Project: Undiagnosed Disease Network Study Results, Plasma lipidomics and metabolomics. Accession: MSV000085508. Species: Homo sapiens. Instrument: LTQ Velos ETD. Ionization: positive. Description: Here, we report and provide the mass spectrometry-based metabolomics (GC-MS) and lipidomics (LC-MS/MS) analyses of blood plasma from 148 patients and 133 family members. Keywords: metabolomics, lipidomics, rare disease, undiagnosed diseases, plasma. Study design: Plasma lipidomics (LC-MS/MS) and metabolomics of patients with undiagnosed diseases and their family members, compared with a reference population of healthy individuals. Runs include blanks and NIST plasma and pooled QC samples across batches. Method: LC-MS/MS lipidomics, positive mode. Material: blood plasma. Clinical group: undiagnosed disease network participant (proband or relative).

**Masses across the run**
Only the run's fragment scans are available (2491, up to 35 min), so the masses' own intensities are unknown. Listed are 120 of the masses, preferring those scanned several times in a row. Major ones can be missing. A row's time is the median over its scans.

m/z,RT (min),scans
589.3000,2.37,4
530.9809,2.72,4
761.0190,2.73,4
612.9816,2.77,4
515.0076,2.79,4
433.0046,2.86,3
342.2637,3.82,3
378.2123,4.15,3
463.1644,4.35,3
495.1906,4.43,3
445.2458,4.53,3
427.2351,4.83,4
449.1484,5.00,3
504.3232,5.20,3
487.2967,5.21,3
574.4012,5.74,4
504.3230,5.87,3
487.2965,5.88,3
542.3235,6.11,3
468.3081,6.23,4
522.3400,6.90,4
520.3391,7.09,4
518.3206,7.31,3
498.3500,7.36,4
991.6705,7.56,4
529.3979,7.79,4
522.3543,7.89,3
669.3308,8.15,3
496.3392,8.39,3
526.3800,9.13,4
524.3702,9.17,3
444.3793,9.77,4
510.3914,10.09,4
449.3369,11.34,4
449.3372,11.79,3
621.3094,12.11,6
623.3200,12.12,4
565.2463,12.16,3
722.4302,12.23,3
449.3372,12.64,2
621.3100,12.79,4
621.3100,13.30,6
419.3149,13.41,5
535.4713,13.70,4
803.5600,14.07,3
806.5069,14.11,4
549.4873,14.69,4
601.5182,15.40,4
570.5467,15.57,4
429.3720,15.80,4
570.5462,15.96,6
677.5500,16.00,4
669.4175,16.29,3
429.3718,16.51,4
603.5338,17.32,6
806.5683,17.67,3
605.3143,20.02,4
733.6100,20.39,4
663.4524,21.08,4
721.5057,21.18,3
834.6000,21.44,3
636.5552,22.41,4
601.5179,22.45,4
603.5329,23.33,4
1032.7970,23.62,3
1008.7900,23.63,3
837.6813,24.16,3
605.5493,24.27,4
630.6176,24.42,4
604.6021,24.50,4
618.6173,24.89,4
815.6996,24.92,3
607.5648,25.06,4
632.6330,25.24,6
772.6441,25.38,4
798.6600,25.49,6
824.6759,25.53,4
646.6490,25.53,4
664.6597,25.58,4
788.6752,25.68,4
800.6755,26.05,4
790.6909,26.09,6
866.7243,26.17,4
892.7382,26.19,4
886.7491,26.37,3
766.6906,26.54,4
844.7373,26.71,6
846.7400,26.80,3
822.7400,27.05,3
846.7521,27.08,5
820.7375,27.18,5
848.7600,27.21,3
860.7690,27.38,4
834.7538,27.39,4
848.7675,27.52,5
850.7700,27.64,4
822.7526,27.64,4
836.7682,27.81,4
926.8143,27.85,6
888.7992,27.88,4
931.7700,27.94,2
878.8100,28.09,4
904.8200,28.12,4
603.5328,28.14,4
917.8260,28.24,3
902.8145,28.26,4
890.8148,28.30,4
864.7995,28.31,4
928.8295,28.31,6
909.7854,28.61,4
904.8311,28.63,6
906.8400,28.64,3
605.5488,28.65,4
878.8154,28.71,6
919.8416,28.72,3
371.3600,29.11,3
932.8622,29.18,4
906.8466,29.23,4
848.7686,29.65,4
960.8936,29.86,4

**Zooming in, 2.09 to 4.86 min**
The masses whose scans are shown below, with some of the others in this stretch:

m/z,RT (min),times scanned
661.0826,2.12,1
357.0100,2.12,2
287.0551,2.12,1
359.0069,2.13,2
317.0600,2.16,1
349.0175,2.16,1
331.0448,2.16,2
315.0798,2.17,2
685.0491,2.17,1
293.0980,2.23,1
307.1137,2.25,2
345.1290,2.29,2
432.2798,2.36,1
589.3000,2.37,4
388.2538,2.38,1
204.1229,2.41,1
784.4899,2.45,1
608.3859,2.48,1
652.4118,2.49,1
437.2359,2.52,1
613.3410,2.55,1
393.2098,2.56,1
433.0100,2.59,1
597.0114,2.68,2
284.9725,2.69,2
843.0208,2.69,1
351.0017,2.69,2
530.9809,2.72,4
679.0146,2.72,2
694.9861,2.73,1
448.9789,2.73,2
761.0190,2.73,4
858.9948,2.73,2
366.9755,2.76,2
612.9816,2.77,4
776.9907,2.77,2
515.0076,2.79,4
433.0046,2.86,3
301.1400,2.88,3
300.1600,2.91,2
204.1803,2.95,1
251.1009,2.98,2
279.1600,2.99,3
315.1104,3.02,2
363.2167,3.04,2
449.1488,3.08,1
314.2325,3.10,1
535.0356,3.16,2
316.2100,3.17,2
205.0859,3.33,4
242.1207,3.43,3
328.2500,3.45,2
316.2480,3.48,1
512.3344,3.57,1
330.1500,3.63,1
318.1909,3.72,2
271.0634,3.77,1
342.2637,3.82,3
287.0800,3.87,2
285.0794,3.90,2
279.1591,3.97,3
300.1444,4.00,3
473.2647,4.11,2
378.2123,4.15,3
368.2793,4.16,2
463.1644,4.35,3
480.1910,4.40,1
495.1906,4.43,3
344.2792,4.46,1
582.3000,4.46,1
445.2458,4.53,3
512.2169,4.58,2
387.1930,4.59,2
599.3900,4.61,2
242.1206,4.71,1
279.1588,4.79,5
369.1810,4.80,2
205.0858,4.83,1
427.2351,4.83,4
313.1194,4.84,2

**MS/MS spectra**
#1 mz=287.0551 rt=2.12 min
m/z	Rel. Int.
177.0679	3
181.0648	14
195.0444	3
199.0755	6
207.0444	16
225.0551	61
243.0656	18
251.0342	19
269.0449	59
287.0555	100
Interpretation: Precursor ion composition C15H11O6+; no structure assigned.

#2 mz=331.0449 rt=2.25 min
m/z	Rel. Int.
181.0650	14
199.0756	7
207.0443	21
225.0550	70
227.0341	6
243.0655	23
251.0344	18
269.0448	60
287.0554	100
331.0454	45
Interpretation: Formula candidates: C16H11O8+ 0.89. Mass differences fit CO2 to 287.0554.

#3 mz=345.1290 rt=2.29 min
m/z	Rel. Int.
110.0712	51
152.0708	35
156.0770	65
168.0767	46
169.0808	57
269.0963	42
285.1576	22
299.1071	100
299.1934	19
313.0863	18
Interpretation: Fragments with one fitting formula: 168.0767 C7H10N3O2+, 156.0770 C6H10N3O2+, 152.0708 C8H10NO2+, 110.0712 C5H8N3+.

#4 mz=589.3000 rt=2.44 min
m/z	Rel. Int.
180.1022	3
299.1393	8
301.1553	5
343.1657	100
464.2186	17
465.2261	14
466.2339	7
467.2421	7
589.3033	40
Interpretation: [M+H]+ of C33H40N4O6; best candidate, uncertain: C=CC1=C(C)C(CC2=NC(=Cc3[nH]c(CC4NC(=O)C(C)=C4CC)c(C)c3CCC(=O)O)C(CCC(=O)O)=C2C)NC1=O. Class: Tetrapyrroles and derivatives.
Ranked candidates for C33H40N4O6 [M+H]+: C=CC1=C(C)C(CC2=NC(=Cc3[nH]c(CC4NC(=O)C(C)=C4CC)c(C)c3CCC(=O)O)C(CCC(=O)O)=C2C)NC1=O (58%) | not listed (42%)

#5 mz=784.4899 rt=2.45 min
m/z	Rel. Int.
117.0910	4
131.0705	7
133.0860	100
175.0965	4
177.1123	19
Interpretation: [M+NH4]+ of C34H70O18; best candidate, uncertain: HO-PEG17-OH, OCCOCCOCCOCCOCCOCCOCCOCCOCCOCCOCCOCCOCCOCCOCCOCCOCCO.
Ranked candidates for C34H70O18 [M+NH4]+: HO-PEG17-OH, OCCOCCOCCOCCOCCOCCOCCOCCOCCOCCOCCOCCOCCOCCOCCOCCOCCO (57%) | not listed (43%)

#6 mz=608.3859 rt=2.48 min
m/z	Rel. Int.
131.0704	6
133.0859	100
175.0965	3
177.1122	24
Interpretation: HO-PEG13-OH, OCCOCCOCCOCCOCCOCCOCCOCCOCCOCCOCCOCCOCCO; C26H54O14, [M+NH4]+. No standard was run. Class: Organooxygen compounds.
Ranked candidates for C26H54O14 [M+NH4]+: HO-PEG13-OH, OCCOCCOCCOCCOCCOCCOCCOCCOCCOCCOCCOCCOCCO (93%) | not listed (7%)

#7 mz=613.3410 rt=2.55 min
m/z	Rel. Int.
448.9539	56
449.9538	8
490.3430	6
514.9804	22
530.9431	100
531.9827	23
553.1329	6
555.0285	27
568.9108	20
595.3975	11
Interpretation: Comes out with scan 6, and the two masses fit one molecule, C26H54O14, as [M+NH4]+ there and [M+Na]+ here. So this ion is probably C26H54NaO14+.

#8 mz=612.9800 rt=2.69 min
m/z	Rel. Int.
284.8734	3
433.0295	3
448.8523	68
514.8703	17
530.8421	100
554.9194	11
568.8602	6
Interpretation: Reads as inorganic or metal-containing ion.

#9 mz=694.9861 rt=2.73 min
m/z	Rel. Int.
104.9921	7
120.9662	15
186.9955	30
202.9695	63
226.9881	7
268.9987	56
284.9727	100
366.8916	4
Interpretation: Reads as inorganic or metal-containing ion.

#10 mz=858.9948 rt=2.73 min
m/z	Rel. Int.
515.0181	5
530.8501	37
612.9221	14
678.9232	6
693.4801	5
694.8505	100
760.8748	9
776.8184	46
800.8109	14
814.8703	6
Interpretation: Probably not a sample metabolite as such: salt cluster ion, C20H30O20Na10K+. A better scan would help confirm this.

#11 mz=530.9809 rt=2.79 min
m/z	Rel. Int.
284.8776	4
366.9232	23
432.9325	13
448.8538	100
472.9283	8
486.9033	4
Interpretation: Reads as inorganic or metal-containing ion.

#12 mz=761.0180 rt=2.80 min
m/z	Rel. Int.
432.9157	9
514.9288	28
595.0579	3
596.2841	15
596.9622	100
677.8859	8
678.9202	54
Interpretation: Probably not a sample metabolite as such: salt cluster ion, C18H27O18Na10+. A better scan would help confirm this.

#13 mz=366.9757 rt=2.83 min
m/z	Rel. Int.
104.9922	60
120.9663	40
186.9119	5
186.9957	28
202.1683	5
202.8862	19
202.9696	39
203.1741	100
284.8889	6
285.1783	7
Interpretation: Probably not a sample metabolite as such: salt cluster ion, C8H12O8Na4K+.

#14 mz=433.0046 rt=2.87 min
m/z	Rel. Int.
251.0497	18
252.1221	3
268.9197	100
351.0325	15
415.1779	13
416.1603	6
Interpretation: Probably not a sample metabolite as such: salt cluster ion, C10H15O10Na6+. A better scan would help confirm this.

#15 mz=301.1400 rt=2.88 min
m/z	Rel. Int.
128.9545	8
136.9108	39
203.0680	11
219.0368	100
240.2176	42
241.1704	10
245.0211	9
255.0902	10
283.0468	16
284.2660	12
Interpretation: Tentative composition C16H22NaO4+. A better scan would help confirm this. Some main peaks are unassigned, so the spectrum may be mixed.

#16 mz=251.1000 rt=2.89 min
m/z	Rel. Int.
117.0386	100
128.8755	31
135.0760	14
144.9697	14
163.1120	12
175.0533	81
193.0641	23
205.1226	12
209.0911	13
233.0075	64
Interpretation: Mass differences fit C2H2O to 209.0911.

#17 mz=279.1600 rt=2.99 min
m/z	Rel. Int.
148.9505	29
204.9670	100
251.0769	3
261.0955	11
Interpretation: Tentative composition C16H23O4+. A better scan would help confirm this. Some main peaks are unassigned, so the spectrum may be mixed.

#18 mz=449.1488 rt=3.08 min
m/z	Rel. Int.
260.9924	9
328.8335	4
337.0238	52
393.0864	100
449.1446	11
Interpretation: Formula candidates: C19H31O8P2+ 0.18. Mass differences fit C4H8 to 393.0864.

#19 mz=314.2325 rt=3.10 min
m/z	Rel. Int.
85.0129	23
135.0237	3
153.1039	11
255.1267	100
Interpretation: Composition C17H32NO4+; not identified further. A better scan would help confirm this. Some main peaks are unassigned, so the spectrum may be mixed.

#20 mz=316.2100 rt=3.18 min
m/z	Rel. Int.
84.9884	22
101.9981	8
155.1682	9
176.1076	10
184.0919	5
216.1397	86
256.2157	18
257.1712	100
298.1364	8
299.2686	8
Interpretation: Tentative composition C16H30NO5+. A better scan would help confirm this. Some main peaks are unassigned, so the spectrum may be mixed.

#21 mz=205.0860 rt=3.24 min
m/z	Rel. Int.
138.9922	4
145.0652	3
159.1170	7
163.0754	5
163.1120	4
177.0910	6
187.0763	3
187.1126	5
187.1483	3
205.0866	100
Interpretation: Tentative composition C12H13O3+.

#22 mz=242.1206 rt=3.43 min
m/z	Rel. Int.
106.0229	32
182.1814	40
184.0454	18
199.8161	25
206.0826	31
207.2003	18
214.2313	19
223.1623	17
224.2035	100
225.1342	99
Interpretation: Tentative composition C12H20NO2S+. A better scan would help confirm this. Some main peaks are unassigned, so the spectrum may be mixed.

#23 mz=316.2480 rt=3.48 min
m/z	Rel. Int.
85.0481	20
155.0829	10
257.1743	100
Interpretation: Composition C17H34NO4+; not identified further.

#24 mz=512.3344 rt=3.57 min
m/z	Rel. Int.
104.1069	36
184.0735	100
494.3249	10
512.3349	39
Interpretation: Tentatively the lipid LPC 16:0;O (C24H50NO8P, [M+H]+).

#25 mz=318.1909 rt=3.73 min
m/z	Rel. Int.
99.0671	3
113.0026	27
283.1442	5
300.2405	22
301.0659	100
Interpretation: Tentative composition C15H28NO6+. A better scan would help confirm this. Some main peaks are unassigned, so the spectrum may be mixed.

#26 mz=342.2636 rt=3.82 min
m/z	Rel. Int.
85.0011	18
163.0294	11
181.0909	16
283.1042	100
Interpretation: Tentative composition C19H36NO4+. A better scan would help confirm this. Some main peaks are unassigned, so the spectrum may be mixed.

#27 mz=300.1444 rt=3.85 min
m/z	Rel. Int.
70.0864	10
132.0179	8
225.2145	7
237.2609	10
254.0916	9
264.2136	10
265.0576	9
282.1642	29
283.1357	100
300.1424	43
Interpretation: Tentative composition C14H22NO6+. A better scan would help confirm this. Some main peaks are unassigned, so the spectrum may be mixed.

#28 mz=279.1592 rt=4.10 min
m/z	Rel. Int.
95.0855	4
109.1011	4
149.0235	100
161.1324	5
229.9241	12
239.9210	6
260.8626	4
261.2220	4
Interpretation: C16H23O4+; most likely C16H22O4 as [M+H]+. No structure assigned. Class: Benzene and substituted derivatives.

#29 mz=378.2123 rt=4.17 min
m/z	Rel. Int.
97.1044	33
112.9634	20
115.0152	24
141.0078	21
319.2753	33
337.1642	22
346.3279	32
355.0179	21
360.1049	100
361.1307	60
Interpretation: Unassigned.

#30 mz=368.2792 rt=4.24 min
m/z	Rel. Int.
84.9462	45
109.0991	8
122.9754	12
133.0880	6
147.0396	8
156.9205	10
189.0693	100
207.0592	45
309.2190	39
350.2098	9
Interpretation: Tentative composition C21H38NO4+. Some main peaks are unassigned, so the spectrum may be mixed.

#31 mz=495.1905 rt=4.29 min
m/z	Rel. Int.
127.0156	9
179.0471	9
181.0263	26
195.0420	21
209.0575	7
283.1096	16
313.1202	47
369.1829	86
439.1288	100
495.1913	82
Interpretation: Formula candidates: C21H37O9P2+ 0.82. If right, neutral C21H36O9P2, [M+H]+. Mass differences fit C4H8 to 439.1288.

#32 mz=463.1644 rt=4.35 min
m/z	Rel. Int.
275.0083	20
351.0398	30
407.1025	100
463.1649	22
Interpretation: Formula candidates: C20H33O8P2+ 0.16. Mass differences fit C4H8 to 407.1025.

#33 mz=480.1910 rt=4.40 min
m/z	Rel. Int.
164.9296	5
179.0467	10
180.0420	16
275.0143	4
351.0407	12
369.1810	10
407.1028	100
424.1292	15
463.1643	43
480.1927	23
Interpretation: Formula candidates: C24H31N3NaO4S+ 0.24. Mass differences fit NH3 to 463.1643, C4H8 to 424.1292.

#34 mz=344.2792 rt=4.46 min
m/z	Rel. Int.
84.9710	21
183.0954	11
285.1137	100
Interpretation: Tentative composition C19H38NO4+. Some main peaks are unassigned, so the spectrum may be mixed.

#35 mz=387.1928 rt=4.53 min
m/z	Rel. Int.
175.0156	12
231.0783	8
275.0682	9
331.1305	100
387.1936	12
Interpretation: Formula candidates: C19H32O6P+ 0.45. Mass differences fit C4H8 to 331.1305.

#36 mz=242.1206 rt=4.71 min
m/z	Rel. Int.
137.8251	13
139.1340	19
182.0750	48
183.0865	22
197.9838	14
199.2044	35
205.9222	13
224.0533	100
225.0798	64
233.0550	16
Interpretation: Unknown.

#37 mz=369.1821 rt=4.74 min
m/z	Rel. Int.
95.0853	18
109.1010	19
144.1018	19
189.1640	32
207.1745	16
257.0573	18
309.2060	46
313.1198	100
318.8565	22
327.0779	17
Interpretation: Tentative composition C21H25N2O4+. A better scan would help confirm this.

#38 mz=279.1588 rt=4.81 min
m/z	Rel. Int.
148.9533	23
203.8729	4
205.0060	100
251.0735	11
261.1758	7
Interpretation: Tentative composition C16H23O4+. Some main peaks are unassigned, so the spectrum may be mixed.

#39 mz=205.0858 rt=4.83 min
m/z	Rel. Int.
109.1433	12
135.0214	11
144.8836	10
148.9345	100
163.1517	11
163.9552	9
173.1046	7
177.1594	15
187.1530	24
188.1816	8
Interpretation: Tentative composition C12H13O3+. A better scan would help confirm this. Some main peaks are unassigned, so the spectrum may be mixed.

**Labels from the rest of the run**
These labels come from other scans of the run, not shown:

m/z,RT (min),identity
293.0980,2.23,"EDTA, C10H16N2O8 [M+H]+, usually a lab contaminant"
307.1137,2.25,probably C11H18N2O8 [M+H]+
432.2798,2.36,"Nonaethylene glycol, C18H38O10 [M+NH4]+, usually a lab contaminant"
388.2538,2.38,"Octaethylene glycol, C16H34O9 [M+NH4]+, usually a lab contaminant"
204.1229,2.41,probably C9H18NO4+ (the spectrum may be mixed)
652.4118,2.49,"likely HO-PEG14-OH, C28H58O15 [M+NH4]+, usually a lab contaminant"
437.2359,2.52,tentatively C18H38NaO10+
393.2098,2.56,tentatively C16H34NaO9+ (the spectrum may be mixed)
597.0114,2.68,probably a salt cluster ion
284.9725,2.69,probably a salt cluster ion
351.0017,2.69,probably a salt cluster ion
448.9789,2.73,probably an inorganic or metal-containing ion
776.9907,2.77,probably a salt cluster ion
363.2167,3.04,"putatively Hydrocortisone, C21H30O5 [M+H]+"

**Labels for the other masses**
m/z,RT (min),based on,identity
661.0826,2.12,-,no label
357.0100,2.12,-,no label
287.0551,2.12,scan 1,C15H11O6+
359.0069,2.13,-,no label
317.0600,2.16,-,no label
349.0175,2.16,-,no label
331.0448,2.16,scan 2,no label
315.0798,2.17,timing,"probably [M+Na]+ of the molecule that gives 293.0980 (EDTA), usually a lab contaminant"
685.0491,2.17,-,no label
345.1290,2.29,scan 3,no label
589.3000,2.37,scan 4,"tentatively C=CC1=C(C)C(CC2=NC(=Cc3[nH]c(CC4NC(=O)C(C)=C4CC)c(C)c3CCC(=O)O)C(CCC(=O)O)=C2C)NC1=O, C33H40N4O6 [M+H]+"
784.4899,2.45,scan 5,"tentatively HO-PEG17-OH, C34H70O18 [M+NH4]+, usually a lab contaminant"
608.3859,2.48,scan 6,"HO-PEG13-OH, C26H54O14 [M+NH4]+, usually a lab contaminant"
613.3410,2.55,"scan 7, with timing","probably [M+Na]+ of the molecule that gives 608.3859 (HO-PEG13-OH), usually a lab contaminant"
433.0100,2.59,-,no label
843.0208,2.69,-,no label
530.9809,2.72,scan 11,probably an inorganic or metal-containing ion
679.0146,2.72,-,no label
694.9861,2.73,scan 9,probably an inorganic or metal-containing ion
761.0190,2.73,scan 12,probably a salt cluster ion
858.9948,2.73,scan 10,probably a salt cluster ion
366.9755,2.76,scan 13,probably a salt cluster ion
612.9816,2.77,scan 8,probably an inorganic or metal-containing ion
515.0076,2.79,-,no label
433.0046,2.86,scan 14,probably a salt cluster ion
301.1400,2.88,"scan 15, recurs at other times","tentatively C16H22NaO4+ (the spectrum may be mixed) (perhaps background, or a peak's tail)"
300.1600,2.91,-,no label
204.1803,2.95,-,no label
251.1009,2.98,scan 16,no label
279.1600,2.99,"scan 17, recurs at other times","tentatively C16H23O4+ (the spectrum may be mixed) (perhaps background, or a peak's tail)"
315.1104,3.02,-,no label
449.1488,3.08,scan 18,no label
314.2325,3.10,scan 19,probably C17H32NO4+ (the spectrum may be mixed)
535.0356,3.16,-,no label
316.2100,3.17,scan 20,tentatively C16H30NO5+ (the spectrum may be mixed)
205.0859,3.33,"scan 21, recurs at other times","tentatively C12H13O3+ (perhaps background, or a peak's tail)"
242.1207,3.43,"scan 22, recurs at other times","tentatively C12H20NO2S+ (the spectrum may be mixed) (perhaps background, or a peak's tail)"
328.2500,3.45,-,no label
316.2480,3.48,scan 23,C17H34NO4+
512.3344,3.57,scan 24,"tentatively LPC 16:0;O, C24H50NO8P [M+H]+"
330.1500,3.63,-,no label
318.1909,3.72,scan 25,tentatively C15H28NO6+ (the spectrum may be mixed)
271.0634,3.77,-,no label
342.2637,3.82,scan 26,tentatively C19H36NO4+ (the spectrum may be mixed)
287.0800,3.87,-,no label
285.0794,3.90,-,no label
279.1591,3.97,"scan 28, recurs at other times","probably C16H22O4 [M+H]+ (perhaps background, or a peak's tail)"
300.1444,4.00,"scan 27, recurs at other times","tentatively C14H22NO6+ (the spectrum may be mixed) (perhaps background, or a peak's tail)"
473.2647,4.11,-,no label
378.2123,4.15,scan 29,no label
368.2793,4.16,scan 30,tentatively C21H38NO4+ (the spectrum may be mixed)
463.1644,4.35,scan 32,no label
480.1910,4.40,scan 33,no label
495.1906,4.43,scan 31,no label
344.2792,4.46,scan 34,tentatively C19H38NO4+ (the spectrum may be mixed)
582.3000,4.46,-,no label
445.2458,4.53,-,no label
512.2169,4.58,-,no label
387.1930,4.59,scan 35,no label
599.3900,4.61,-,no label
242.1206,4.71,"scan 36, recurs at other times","no label (perhaps background, or a peak's tail)"
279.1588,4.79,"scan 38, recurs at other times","tentatively C16H23O4+ (the spectrum may be mixed) (perhaps background, or a peak's tail)"
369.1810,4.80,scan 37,tentatively C21H25N2O4+
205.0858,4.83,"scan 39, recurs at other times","tentatively C12H13O3+ (the spectrum may be mixed) (perhaps background, or a peak's tail)"
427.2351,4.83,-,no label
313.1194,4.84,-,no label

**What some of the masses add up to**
- At 2.23 min, 2 masses probably come from one molecule, EDTA (C10H16N2O8), usually a lab contaminant: 293.0980 [M+H]+ and 315.0798 [M+Na]+.
- At 2.48 min, 2 masses probably come from one molecule, HO-PEG13-OH (C26H54O14), usually a lab contaminant: 608.3859 [M+NH4]+ and 613.3410 [M+Na]+.